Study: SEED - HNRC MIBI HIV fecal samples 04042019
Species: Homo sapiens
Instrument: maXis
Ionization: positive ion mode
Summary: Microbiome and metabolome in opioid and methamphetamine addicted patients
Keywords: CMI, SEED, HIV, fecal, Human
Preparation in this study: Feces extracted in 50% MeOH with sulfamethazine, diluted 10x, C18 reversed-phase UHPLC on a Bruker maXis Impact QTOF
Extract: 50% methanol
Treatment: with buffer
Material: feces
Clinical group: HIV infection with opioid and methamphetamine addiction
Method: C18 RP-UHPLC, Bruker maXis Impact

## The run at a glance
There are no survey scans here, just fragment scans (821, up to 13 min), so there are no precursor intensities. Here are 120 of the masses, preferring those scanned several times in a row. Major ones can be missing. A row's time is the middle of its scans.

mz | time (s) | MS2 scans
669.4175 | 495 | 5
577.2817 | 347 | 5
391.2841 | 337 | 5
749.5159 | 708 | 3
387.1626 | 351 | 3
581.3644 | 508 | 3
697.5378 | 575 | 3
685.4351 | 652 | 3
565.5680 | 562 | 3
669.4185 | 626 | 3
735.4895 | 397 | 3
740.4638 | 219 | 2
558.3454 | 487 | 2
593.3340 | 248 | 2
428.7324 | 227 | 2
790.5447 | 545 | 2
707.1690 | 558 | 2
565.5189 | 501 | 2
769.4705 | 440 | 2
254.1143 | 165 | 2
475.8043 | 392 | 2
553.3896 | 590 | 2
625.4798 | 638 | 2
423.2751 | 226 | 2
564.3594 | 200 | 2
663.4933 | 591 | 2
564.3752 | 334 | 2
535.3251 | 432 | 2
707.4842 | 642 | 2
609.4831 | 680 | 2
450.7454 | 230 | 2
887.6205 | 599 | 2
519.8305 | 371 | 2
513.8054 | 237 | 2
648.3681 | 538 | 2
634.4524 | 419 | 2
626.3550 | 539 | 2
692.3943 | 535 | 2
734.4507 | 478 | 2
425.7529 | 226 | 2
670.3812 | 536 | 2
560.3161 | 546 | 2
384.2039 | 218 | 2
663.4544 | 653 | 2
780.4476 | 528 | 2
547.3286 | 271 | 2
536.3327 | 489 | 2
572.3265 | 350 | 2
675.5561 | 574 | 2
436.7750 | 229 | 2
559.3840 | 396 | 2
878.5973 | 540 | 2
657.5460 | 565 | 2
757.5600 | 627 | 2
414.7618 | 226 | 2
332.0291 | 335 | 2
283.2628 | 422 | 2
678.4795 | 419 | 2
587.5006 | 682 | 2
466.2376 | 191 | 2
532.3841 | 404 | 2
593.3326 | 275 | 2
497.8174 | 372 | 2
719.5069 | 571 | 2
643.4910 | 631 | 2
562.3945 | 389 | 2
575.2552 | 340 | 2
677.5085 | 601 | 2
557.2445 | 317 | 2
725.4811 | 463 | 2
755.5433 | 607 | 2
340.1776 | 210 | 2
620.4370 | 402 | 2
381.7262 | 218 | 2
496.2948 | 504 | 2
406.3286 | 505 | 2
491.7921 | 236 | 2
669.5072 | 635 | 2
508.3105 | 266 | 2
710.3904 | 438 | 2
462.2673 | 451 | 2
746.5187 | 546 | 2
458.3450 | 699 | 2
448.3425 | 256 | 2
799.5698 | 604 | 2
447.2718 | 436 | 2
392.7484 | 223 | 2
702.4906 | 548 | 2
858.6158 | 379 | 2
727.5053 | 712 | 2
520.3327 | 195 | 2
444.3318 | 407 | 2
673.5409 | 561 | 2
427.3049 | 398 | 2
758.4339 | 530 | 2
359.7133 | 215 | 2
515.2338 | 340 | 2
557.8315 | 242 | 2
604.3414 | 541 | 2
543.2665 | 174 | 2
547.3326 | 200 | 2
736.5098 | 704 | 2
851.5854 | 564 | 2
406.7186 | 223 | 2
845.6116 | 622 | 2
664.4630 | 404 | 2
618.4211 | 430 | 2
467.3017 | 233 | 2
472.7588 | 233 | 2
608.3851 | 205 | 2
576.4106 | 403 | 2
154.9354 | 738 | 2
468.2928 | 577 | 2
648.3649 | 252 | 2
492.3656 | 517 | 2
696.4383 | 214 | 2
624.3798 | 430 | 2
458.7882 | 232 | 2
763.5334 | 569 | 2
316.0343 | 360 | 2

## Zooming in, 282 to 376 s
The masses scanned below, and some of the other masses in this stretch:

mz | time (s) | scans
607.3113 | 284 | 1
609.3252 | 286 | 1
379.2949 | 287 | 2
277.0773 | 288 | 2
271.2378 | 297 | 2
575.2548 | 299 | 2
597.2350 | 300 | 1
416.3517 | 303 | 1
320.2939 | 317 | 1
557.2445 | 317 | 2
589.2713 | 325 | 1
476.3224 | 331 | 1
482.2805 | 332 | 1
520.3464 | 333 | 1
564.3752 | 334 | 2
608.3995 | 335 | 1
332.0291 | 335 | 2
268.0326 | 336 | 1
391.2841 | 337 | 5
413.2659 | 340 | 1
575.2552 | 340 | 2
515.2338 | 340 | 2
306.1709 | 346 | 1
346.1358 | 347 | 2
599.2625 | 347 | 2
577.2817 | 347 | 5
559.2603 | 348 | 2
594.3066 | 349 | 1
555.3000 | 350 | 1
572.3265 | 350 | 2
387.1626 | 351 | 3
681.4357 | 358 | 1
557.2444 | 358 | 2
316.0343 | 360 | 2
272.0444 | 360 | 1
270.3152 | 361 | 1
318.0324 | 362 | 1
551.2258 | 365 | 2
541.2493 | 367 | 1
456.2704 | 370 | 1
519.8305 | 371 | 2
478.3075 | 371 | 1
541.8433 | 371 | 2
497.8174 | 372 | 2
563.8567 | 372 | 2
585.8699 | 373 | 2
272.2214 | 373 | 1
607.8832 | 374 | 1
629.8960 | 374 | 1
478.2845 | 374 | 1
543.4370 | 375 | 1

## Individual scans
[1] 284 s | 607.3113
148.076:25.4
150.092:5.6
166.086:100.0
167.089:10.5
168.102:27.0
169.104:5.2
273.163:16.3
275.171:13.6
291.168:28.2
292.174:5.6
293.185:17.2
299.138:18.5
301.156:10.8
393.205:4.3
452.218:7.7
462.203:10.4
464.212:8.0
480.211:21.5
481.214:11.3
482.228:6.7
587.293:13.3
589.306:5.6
Likely formula C33H42N4O7 ([M+H]+, ion C33H43N4O7+). Estimated probability 0.81. Class: Tetrapyrroles and derivatives. This scan alone may not settle the call.
Assigned peaks: m/z 482.228 C26H32N3O6+; m/z 480.211 C26H30N3O6+; m/z 393.205 C25H29O4+; m/z 301.156 C20H19N3+•; m/z 299.138 C17H19N2O3+; m/z 293.185 C16H25N2O3+; m/z 291.168 C16H23N2O3+; m/z 275.171 C11H23N4O4+; m/z 273.163 C21H21+; m/z 168.102 C9H14NO2+; m/z 166.086 C9H12NO2+; m/z 150.092 C9H12NO+

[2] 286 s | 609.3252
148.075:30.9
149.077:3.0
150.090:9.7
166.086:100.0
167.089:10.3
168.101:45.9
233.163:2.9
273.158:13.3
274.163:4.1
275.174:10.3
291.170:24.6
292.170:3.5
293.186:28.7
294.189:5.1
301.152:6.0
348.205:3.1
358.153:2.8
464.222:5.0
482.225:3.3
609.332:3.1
Likely formula C33H44N4O7 ([M+H]+, ion C33H45N4O7+). Estimated probability 0.88. Class: Tetrapyrroles and derivatives.
Assigned peaks: m/z 609.332 precursor; m/z 464.222 C31H30NO3+; m/z 293.186 C16H25N2O3+; m/z 291.170 C16H23N2O3+; m/z 275.174 C16H23N2O2+; m/z 273.158 C16H21N2O2+; m/z 168.101 C9H14NO2+; m/z 166.086 C9H12NO2+; m/z 150.090 C9H12NO+; m/z 148.075 C9H10NO+
Chance of each structure for C33H44N4O7 [M+H]+: CCC1=C(C)C(Cc2[nH]c(Cc3[nH]c(CC4NC(=O)C(C)=C4CCO)c(C)c3CCC(=O)O)c(CCC(=O)O)c2C)NC1=O 0.10; none of these 0.90

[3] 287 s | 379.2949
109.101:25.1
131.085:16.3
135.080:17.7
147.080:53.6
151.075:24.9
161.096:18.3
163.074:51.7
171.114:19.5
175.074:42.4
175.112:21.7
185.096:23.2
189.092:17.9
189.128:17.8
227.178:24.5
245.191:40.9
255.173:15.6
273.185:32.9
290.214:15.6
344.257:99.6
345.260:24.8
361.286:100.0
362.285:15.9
Ion formula probably C22H39N2O3+. Estimated probability 0.54.
Assigned peaks: m/z 344.257 C22H34NO2+ loss of H2O + NH3; m/z 189.128 C13H17O+; m/z 185.096 C13H13O+; m/z 175.112 C12H15O+; m/z 175.074 C11H11O2+; m/z 163.074 C10H11O2+; m/z 161.096 C11H13O+; m/z 151.075 C9H11O2+; m/z 147.080 C10H11O+; m/z 135.080 C9H11O+; m/z 131.085 C10H11+; m/z 109.101 C8H13+

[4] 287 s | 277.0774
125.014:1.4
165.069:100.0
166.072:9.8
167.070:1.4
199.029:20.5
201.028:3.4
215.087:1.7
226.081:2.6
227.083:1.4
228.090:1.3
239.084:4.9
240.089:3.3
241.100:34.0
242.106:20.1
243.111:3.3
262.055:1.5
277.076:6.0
Losses from the precursor: HCl to 241.100, C6H6 to 199.029. Tentative formulas, best first: C19H14Cl+, score 0.12. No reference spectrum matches.

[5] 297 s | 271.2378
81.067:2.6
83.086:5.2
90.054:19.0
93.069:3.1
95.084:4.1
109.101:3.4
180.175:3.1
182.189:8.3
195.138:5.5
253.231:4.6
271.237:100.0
Ion formula probably C15H31N2O2+. Estimated probability 0.73.
Assigned peaks: m/z 271.237 precursor; m/z 182.189 C12H24N+ loss of C3H7NO2; m/z 180.175 C12H22N+ loss of C3H9NO2; m/z 109.101 C8H13+; m/z 95.084 C7H11+; m/z 93.069 C7H9+; m/z 90.054 C3H8NO2+; m/z 83.086 C6H11+

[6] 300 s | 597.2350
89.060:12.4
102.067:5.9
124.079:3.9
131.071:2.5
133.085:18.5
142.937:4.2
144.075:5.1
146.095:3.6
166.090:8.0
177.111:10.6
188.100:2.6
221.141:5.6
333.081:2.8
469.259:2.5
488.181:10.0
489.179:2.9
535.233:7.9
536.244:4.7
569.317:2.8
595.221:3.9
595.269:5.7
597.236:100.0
Likely para-Hydroxyatorvastatin, CC(C)c1c(C(=O)Nc2ccc(O)cc2)c(-c2ccccc2)c(-c2ccc(F)cc2)n1CCC(O)CC(O)CC(=O)O (C33H35FN2O6, [M+Na]+). Estimated probability 0.76. Class: Pyrroles. This ion alone may not settle the call.
Assigned peaks: m/z 597.236 precursor; m/z 188.100 C13H13F+•; m/z 166.090 C9H11FN2+•; m/z 131.071 C6H11O3+

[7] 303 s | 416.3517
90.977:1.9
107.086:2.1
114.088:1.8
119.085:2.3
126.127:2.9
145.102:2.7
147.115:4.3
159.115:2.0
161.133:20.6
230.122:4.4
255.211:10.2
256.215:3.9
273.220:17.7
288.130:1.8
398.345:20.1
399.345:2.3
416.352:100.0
Likely Tomatidine, CC1CCC2(NC1)OC1CC3C4CCC5CC(O)CCC5(C)C4CCC3(C)C1C2C (C27H45NO2, [M+H]+). This scan alone may not settle the call. Estimated probability 0.84.
Assigned peaks: m/z 416.352 precursor; m/z 273.220 C19H29O+; m/z 255.211 C19H27+; m/z 161.133 C12H17+; m/z 159.115 C12H15+; m/z 145.102 C11H13+; m/z 126.127 C8H16N+; m/z 119.085 C9H11+; m/z 107.086 C8H11+
Chance of each structure for C27H45NO2 [M+H]+: Tomatidine, CC1CCC2(NC1)OC1CC3C4CCC5CC(O)CCC5(C)C4CCC3(C)C1C2C 0.84; none of these 0.16

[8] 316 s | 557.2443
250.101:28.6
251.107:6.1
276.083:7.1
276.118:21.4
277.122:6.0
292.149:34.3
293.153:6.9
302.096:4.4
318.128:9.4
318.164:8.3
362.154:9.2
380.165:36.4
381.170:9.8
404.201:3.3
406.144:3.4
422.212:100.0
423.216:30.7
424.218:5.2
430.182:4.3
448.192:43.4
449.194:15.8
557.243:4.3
[M+H]+ of C33H33FN2O5; a weak lead is O-Hydroxyatorvastatin lactone, CC(C)c1c(C(=O)Nc2ccccc2O)c(-c2ccccc2)c(-c2ccc(F)cc2)n1CCC1CC(O)CC(=O)O1 or something close to it. Estimated probability 0.51. Class: Pyrroles.
Assigned peaks: m/z 557.243 precursor; m/z 448.192 C27H27FNO4+; m/z 318.164 C22H21FN+; m/z 318.128 C21H17FNO+; m/z 292.149 C20H19FN+; m/z 276.118 C19H15FN+; m/z 250.101 C17H13FN+
Chance of each structure for C33H33FN2O5 [M+H]+: O-Hydroxyatorvastatin lactone, CC(C)c1c(C(=O)Nc2ccccc2O)c(-c2ccccc2)c(-c2ccc(F)cc2)n1CCC1CC(O)CC(=O)O1 0.15; P-Hydroxyatorvastatin lactone, CC(C)c1c(C(=O)Nc2ccc(O)cc2)c(-c2ccccc2)c(-c2ccc(F)cc2)n1CCC1CC(O)CC(=O)O1 0.09; none of these 0.76

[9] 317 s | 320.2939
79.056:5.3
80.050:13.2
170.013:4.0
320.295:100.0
Ion formula C21H38NO+; adduct and structure open. This scan alone may not settle the call.

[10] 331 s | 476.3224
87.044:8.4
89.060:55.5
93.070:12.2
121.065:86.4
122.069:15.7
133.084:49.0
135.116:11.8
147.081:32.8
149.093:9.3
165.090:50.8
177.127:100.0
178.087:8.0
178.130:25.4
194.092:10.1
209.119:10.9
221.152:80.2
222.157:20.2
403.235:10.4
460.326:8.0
Likely formula C24H42O8 ([M+NH4]+, ion C24H46NO8+). This scan alone may not settle the call. Estimated probability 0.89.
Assigned peaks: m/z 221.152 C14H21O2+; m/z 209.119 C15H15N+•; m/z 178.087 C10H12NO2+; m/z 177.127 C12H17O+; m/z 165.090 C10H13O2+; m/z 135.116 C10H15+; m/z 121.065 C8H9O+; m/z 93.070 C7H9+; m/z 89.060 C4H9O2+; m/z 87.044 C4H7O2+

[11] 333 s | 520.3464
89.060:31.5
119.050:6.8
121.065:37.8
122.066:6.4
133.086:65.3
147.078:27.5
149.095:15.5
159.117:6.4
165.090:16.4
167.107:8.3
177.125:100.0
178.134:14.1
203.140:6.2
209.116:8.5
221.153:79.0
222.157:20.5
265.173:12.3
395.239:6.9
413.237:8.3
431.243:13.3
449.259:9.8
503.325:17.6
Likely formula C26H46O9 ([M+NH4]+, ion C26H50NO9+). This scan alone may not settle the call. Estimated probability 0.73.
Assigned peaks: m/z 221.153 C14H21O2+; m/z 209.116 C12H17O3+; m/z 178.134 C12H18O+•; m/z 165.090 C10H13O2+; m/z 159.117 C12H15+; m/z 149.095 C10H13O+; m/z 133.086 C6H13O3+; m/z 121.065 C8H9O+; m/z 89.060 C4H9O2+
Chance of each structure for C26H46O9 [M+NH4]+: CC(C)(C)c1ccc(OCCOCCOCCOCCOCCOCCOCCOCCO)cc1 (in silico) 0.10; none of these 0.90

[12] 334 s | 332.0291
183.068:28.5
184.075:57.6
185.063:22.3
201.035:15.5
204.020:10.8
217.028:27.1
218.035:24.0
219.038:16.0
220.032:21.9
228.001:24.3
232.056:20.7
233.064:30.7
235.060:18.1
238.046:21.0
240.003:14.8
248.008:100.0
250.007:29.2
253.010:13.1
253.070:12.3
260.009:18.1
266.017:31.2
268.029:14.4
Tentative formulas, best first: C12H15ClN3O2S2+, score 0.14. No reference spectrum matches. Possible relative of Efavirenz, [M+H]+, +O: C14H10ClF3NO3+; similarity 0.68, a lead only.

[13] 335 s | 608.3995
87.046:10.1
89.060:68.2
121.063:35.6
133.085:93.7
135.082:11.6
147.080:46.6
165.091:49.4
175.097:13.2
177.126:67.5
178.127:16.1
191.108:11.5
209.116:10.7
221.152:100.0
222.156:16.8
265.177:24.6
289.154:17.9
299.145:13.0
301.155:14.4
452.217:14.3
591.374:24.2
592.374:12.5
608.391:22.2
[M+NH4]+ of C30H54O11; a weak lead is CCCCc1ccc(OCCOCCOCCOCCOCCOCCOCCOCCOCCOCCO)cc1 or something close to it. Estimated probability 0.52. Class: Benzene and substituted derivatives. This scan alone may not settle the call.
Assigned peaks: m/z 608.391 precursor; m/z 591.374 C30H55O11+ loss of NH3; m/z 221.152 C14H21O2+; m/z 209.116 C12H17O3+; m/z 177.126 C12H17O+; m/z 165.091 C10H13O2+; m/z 147.080 C10H11O+; m/z 133.085 C6H13O3+; m/z 89.060 C4H9O2+
Chance of each structure for C30H54O11 [M+NH4]+: CCCCc1ccc(OCCOCCOCCOCCOCCOCCOCCOCCOCCOCCO)cc1 0.22; CC(C)(C)c1ccc(OCCOCCOCCOCCOCCOCCOCCOCCOCCOCCO)cc1 (in silico) 0.08; none of these 0.70

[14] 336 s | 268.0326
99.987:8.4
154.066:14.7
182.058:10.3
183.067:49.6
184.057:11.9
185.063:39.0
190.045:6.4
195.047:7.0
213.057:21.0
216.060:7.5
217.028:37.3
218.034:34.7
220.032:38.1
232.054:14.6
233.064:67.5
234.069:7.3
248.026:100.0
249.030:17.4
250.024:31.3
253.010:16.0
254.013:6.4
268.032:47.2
Ion formula probably C13H9ClF2NO+. Estimated probability 0.90.
Assigned peaks: m/z 268.032 precursor; m/z 253.010 C12H6ClF2NO+•; m/z 248.026 C13H8ClFNO+ loss of HF; m/z 233.064 C13H9F2NO+•; m/z 220.032 C12H8ClFN+ loss of CHFO; m/z 217.028 C12H8ClNO+•; m/z 185.063 C12H8FN+•; m/z 184.057 C9H8F2NO+ loss of C4HCl; m/z 183.067 C12H9NO+•

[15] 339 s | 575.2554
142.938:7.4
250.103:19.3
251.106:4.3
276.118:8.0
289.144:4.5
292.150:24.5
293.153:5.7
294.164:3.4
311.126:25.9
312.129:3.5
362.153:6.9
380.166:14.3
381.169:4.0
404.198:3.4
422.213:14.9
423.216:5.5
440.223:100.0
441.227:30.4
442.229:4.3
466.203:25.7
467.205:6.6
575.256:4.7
[M+H]+ of C33H35FN2O6. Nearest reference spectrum para-Hydroxyatorvastatin, CC(C)c1c(C(=O)Nc2ccc(O)cc2)c(-c2ccccc2)c(-c2ccc(F)cc2)n1CCC(O)CC(O)CC(=O)O; the fit is partial, so an isomer is as likely. The spectrum does not separate it from ortho-Hydroxyatorvastatin (CC(C)c1c(C(=O)Nc2ccccc2O)c(-c2ccccc2)c(-c2ccc(F)cc2)n1CCC(O)CC(O)CC(=O)O).
Assigned peaks: m/z 575.256 precursor; m/z 440.223 C26H31FNO4+; m/z 422.213 C26H29FNO3+; m/z 294.164 C20H21FN+; m/z 292.150 C20H19FN+; m/z 276.118 C19H15FN+

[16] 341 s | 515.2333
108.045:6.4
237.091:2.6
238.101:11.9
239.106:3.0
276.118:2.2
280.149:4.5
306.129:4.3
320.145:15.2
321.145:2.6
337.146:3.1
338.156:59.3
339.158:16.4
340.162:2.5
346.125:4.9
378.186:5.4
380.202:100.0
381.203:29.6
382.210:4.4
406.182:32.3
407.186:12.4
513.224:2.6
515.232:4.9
Likely formula C31H31FN2O4 ([M+H]+, ion C31H32FN2O4+). Estimated probability 0.85.
Assigned peaks: m/z 515.232 precursor; m/z 406.182 C25H25FNO3+; m/z 380.202 C24H27FNO2+; m/z 320.145 C21H19FNO+; m/z 280.149 C19H19FN+; m/z 238.101 C16H13FN+
Chance of each structure for C31H31FN2O4 [M+H]+: CC(C)c1c(C(=O)Nc2ccc(O)cc2)c(-c2ccccc2)c(-c2ccc(F)cc2)n1CCCCC(=O)O (in silico) 0.16; none of these 0.84

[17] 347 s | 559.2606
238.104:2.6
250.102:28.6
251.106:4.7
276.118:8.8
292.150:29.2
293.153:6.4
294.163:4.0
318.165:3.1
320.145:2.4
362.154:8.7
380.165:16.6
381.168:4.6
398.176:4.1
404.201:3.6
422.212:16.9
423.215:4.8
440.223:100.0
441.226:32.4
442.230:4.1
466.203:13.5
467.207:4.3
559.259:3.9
Likely formula C33H35FN2O5 ([M+H]+, ion C33H36FN2O5+). Estimated probability 1.00.
Assigned peaks: m/z 559.259 precursor; m/z 440.223 C26H31FNO4+; m/z 398.176 C23H25FNO4+; m/z 380.165 C23H23FNO3+; m/z 292.150 C20H19FN+; m/z 276.118 C19H15FN+; m/z 250.102 C17H13FN+

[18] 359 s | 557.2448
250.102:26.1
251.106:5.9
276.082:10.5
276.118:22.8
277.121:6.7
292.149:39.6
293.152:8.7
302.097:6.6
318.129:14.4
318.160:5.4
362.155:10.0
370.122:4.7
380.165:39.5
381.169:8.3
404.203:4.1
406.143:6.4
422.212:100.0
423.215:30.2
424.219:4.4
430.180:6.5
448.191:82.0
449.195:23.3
[M+H]+ of C33H33FN2O5; a weak lead is O-Hydroxyatorvastatin lactone, CC(C)c1c(C(=O)Nc2ccccc2O)c(-c2ccccc2)c(-c2ccc(F)cc2)n1CCC1CC(O)CC(=O)O1 or something close to it. Estimated probability 0.51. Class: Pyrroles.
Assigned peaks: m/z 422.212 C26H29FNO3+; m/z 370.122 C24H17FNO2+; m/z 362.155 C23H21FNO2+; m/z 318.129 C21H17FNO+; m/z 302.097 C20H13FNO+; m/z 292.149 C20H19FN+; m/z 276.118 C19H15FN+; m/z 276.082 C18H11FNO+; m/z 250.102 C17H13FN+
Chance of each structure for C33H33FN2O5 [M+H]+: O-Hydroxyatorvastatin lactone, CC(C)c1c(C(=O)Nc2ccccc2O)c(-c2ccccc2)c(-c2ccc(F)cc2)n1CCC1CC(O)CC(=O)O1 0.14; P-Hydroxyatorvastatin lactone, CC(C)c1c(C(=O)Nc2ccc(O)cc2)c(-c2ccccc2)c(-c2ccc(F)cc2)n1CCC1CC(O)CC(=O)O1 0.09; none of these 0.77

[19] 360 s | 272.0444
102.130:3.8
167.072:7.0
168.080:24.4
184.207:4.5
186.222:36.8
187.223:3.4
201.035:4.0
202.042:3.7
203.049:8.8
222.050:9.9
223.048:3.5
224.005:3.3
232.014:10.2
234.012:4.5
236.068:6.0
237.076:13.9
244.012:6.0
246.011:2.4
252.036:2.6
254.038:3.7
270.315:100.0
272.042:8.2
Ion formula probably C13H10ClF3N+. Some main peaks are unassigned, so the spectrum may be mixed.

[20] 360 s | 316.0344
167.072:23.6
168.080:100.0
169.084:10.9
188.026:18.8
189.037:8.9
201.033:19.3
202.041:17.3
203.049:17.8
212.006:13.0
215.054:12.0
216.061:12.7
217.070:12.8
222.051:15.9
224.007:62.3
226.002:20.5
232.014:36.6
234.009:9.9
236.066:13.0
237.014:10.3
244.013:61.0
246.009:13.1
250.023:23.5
[M+H]+ of Efavirenz (C14H9ClF3NO2); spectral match. O=C1Nc2ccc(Cl)cc2C(C#CC2CC2)(C(F)(F)F)O1.
Assigned peaks: m/z 244.013 C11H6ClF3N+ loss of C3H4O2; m/z 236.066 C13H9F3N+ loss of CHClO2; m/z 232.014 C10H6ClF3N+ loss of C4H4O2; m/z 224.007 C11H5ClF2N+ loss of C3H5FO2; m/z 222.051 C12H7F3N+ loss of C2H3ClO2; m/z 216.061 C13H8F2N+ loss of CH2ClFO2; m/z 212.006 C10H5ClF2N+; m/z 202.041 C12H9ClN+; m/z 201.033 C12H8ClN+•; m/z 168.080 C12H10N+; m/z 167.072 C12H9N+•

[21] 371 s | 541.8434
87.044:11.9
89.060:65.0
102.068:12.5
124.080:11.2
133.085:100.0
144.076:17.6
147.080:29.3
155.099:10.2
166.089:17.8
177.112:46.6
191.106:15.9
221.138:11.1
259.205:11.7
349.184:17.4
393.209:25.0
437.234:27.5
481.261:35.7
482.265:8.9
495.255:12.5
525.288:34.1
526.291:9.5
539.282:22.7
By mass alone: 144.076 C5H10N3O2+, 133.085 C6H13O3+, 89.060 C4H9O2+, 87.044 C4H7O2+. Often a marker: 133.085 (polyethylene glycol unit), 89.060 (polyethylene glycol unit); isomers are possible. Formula: undetermined. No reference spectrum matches.

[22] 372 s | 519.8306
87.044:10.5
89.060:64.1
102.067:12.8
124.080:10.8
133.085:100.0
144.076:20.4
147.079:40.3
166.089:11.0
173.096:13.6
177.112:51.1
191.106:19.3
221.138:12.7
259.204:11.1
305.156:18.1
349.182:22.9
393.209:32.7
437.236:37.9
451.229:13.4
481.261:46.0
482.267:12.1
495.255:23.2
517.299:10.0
By mass alone: 144.076 C5H10N3O2+, 133.085 C6H13O3+, 89.060 C4H9O2+, 87.044 C4H7O2+. Often a marker: 133.085 (polyethylene glycol unit), 89.060 (polyethylene glycol unit); isomers are possible. Formula: undetermined. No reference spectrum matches.

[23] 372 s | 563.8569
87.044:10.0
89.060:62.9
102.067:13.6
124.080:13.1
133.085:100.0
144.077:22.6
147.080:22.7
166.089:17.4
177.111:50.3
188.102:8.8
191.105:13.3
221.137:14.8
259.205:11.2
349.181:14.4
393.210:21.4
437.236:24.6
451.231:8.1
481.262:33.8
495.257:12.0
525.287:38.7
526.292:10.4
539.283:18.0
By mass alone: 133.085 C6H13O3+, 89.060 C4H9O2+, 87.044 C4H7O2+. Often a marker: 133.085 (polyethylene glycol unit), 89.060 (polyethylene glycol unit); isomers are possible. Formula: undetermined. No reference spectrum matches.

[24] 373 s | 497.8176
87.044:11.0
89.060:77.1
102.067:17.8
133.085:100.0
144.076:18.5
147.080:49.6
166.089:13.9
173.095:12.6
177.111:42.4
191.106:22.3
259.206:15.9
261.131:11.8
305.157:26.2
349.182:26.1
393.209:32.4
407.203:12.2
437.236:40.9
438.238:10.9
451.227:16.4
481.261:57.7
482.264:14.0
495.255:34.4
By mass alone: 144.076 C5H10N3O2+, 89.060 C4H9O2+, 87.044 C4H7O2+. Often a marker: 89.060 (polyethylene glycol unit); isomers are possible. Formula: undetermined. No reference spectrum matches.

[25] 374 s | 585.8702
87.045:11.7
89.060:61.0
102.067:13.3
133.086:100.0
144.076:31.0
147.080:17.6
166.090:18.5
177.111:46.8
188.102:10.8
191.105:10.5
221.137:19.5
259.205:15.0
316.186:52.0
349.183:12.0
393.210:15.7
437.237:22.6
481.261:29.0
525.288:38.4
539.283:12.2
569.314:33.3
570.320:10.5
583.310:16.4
By mass alone: 144.076 C5H10N3O2+, 133.086 C6H13O3+, 89.060 C4H9O2+. Often a marker: 133.086 (polyethylene glycol unit), 89.060 (polyethylene glycol unit); isomers are possible. Formula: undetermined. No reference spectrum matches.

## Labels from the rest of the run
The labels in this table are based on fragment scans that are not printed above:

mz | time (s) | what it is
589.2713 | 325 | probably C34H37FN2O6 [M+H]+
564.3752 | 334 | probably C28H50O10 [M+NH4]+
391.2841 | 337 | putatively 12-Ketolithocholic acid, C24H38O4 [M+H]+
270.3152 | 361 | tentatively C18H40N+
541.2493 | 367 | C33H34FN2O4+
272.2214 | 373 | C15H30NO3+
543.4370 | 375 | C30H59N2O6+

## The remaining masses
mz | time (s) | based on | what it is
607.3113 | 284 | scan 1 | probably C33H42N4O7 [M+H]+
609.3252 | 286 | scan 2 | probably C33H44N4O7 [M+H]+
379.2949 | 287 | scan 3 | tentatively C22H39N2O3+
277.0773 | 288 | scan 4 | unknown
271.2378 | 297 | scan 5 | tentatively C15H31N2O2+
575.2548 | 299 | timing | probably [M+H]+ of the molecule that gives 597.2350 (likely para-Hydroxyatorvastatin)
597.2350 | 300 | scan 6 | likely para-Hydroxyatorvastatin, C33H35FN2O6 [M+Na]+
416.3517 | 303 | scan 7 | likely Tomatidine, C27H45NO2 [M+H]+
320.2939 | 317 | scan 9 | probably C21H38NO+
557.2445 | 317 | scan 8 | tentatively O-Hydroxyatorvastatin lactone or an isomer, C33H33FN2O5 [M+H]+
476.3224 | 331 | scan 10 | probably C24H42O8 [M+NH4]+
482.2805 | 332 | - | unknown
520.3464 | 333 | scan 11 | probably C26H46O9 [M+NH4]+
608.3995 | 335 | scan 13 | tentatively CCCCc1ccc(OCCOCCOCCOCCOCCOCCOCCOCCOCCOCCO)cc1 or an isomer, C30H54O11 [M+NH4]+, usually a lab contaminant
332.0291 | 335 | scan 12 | unknown
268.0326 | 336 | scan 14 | tentatively C13H9ClF2NO+
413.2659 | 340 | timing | probably [M+Na]+ of the molecule that gives 391.2841 (putatively 12-Ketolithocholic acid)
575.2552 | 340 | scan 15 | tentatively para-Hydroxyatorvastatin or an isomer, C33H35FN2O6 [M+H]+
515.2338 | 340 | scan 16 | probably C31H31FN2O4 [M+H]+
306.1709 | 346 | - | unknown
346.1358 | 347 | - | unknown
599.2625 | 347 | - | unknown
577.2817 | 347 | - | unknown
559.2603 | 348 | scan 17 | probably C33H35FN2O5 [M+H]+
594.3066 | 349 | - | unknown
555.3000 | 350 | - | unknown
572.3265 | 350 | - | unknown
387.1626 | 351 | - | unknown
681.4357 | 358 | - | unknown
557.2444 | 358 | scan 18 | tentatively O-Hydroxyatorvastatin lactone or an isomer, C33H33FN2O5 [M+H]+
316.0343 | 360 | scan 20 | putatively Efavirenz, C14H9ClF3NO2 [M+H]+
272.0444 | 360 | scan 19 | tentatively C13H10ClF3N+ (the spectrum may be mixed)
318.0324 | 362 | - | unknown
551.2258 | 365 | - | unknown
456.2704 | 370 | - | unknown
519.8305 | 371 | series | likely a PEG-type polymer or detergent, one of a series with steps of C2H4O
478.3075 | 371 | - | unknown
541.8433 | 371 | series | likely a PEG-type polymer or detergent, one of a series with steps of C2H4O
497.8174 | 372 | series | likely a PEG-type polymer or detergent, one of a series with steps of C2H4O
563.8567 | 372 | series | likely a PEG-type polymer or detergent, one of a series with steps of C2H4O
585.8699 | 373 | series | likely a PEG-type polymer or detergent, one of a series with steps of C2H4O
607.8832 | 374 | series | likely a PEG-type polymer or detergent, one of a series with steps of C2H4O
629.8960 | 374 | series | likely a PEG-type polymer or detergent, one of a series with steps of C2H4O
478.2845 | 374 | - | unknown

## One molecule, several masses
- At 300 s, 2 masses probably come from one molecule, likely para-Hydroxyatorvastatin (C33H35FN2O6): 597.2350 [M+Na]+ and 575.2548 [M+H]+.
- At 337 s, 2 masses probably come from one molecule, putatively 12-Ketolithocholic acid (C24H38O4): 391.2841 [M+H]+ and 413.2659 [M+Na]+.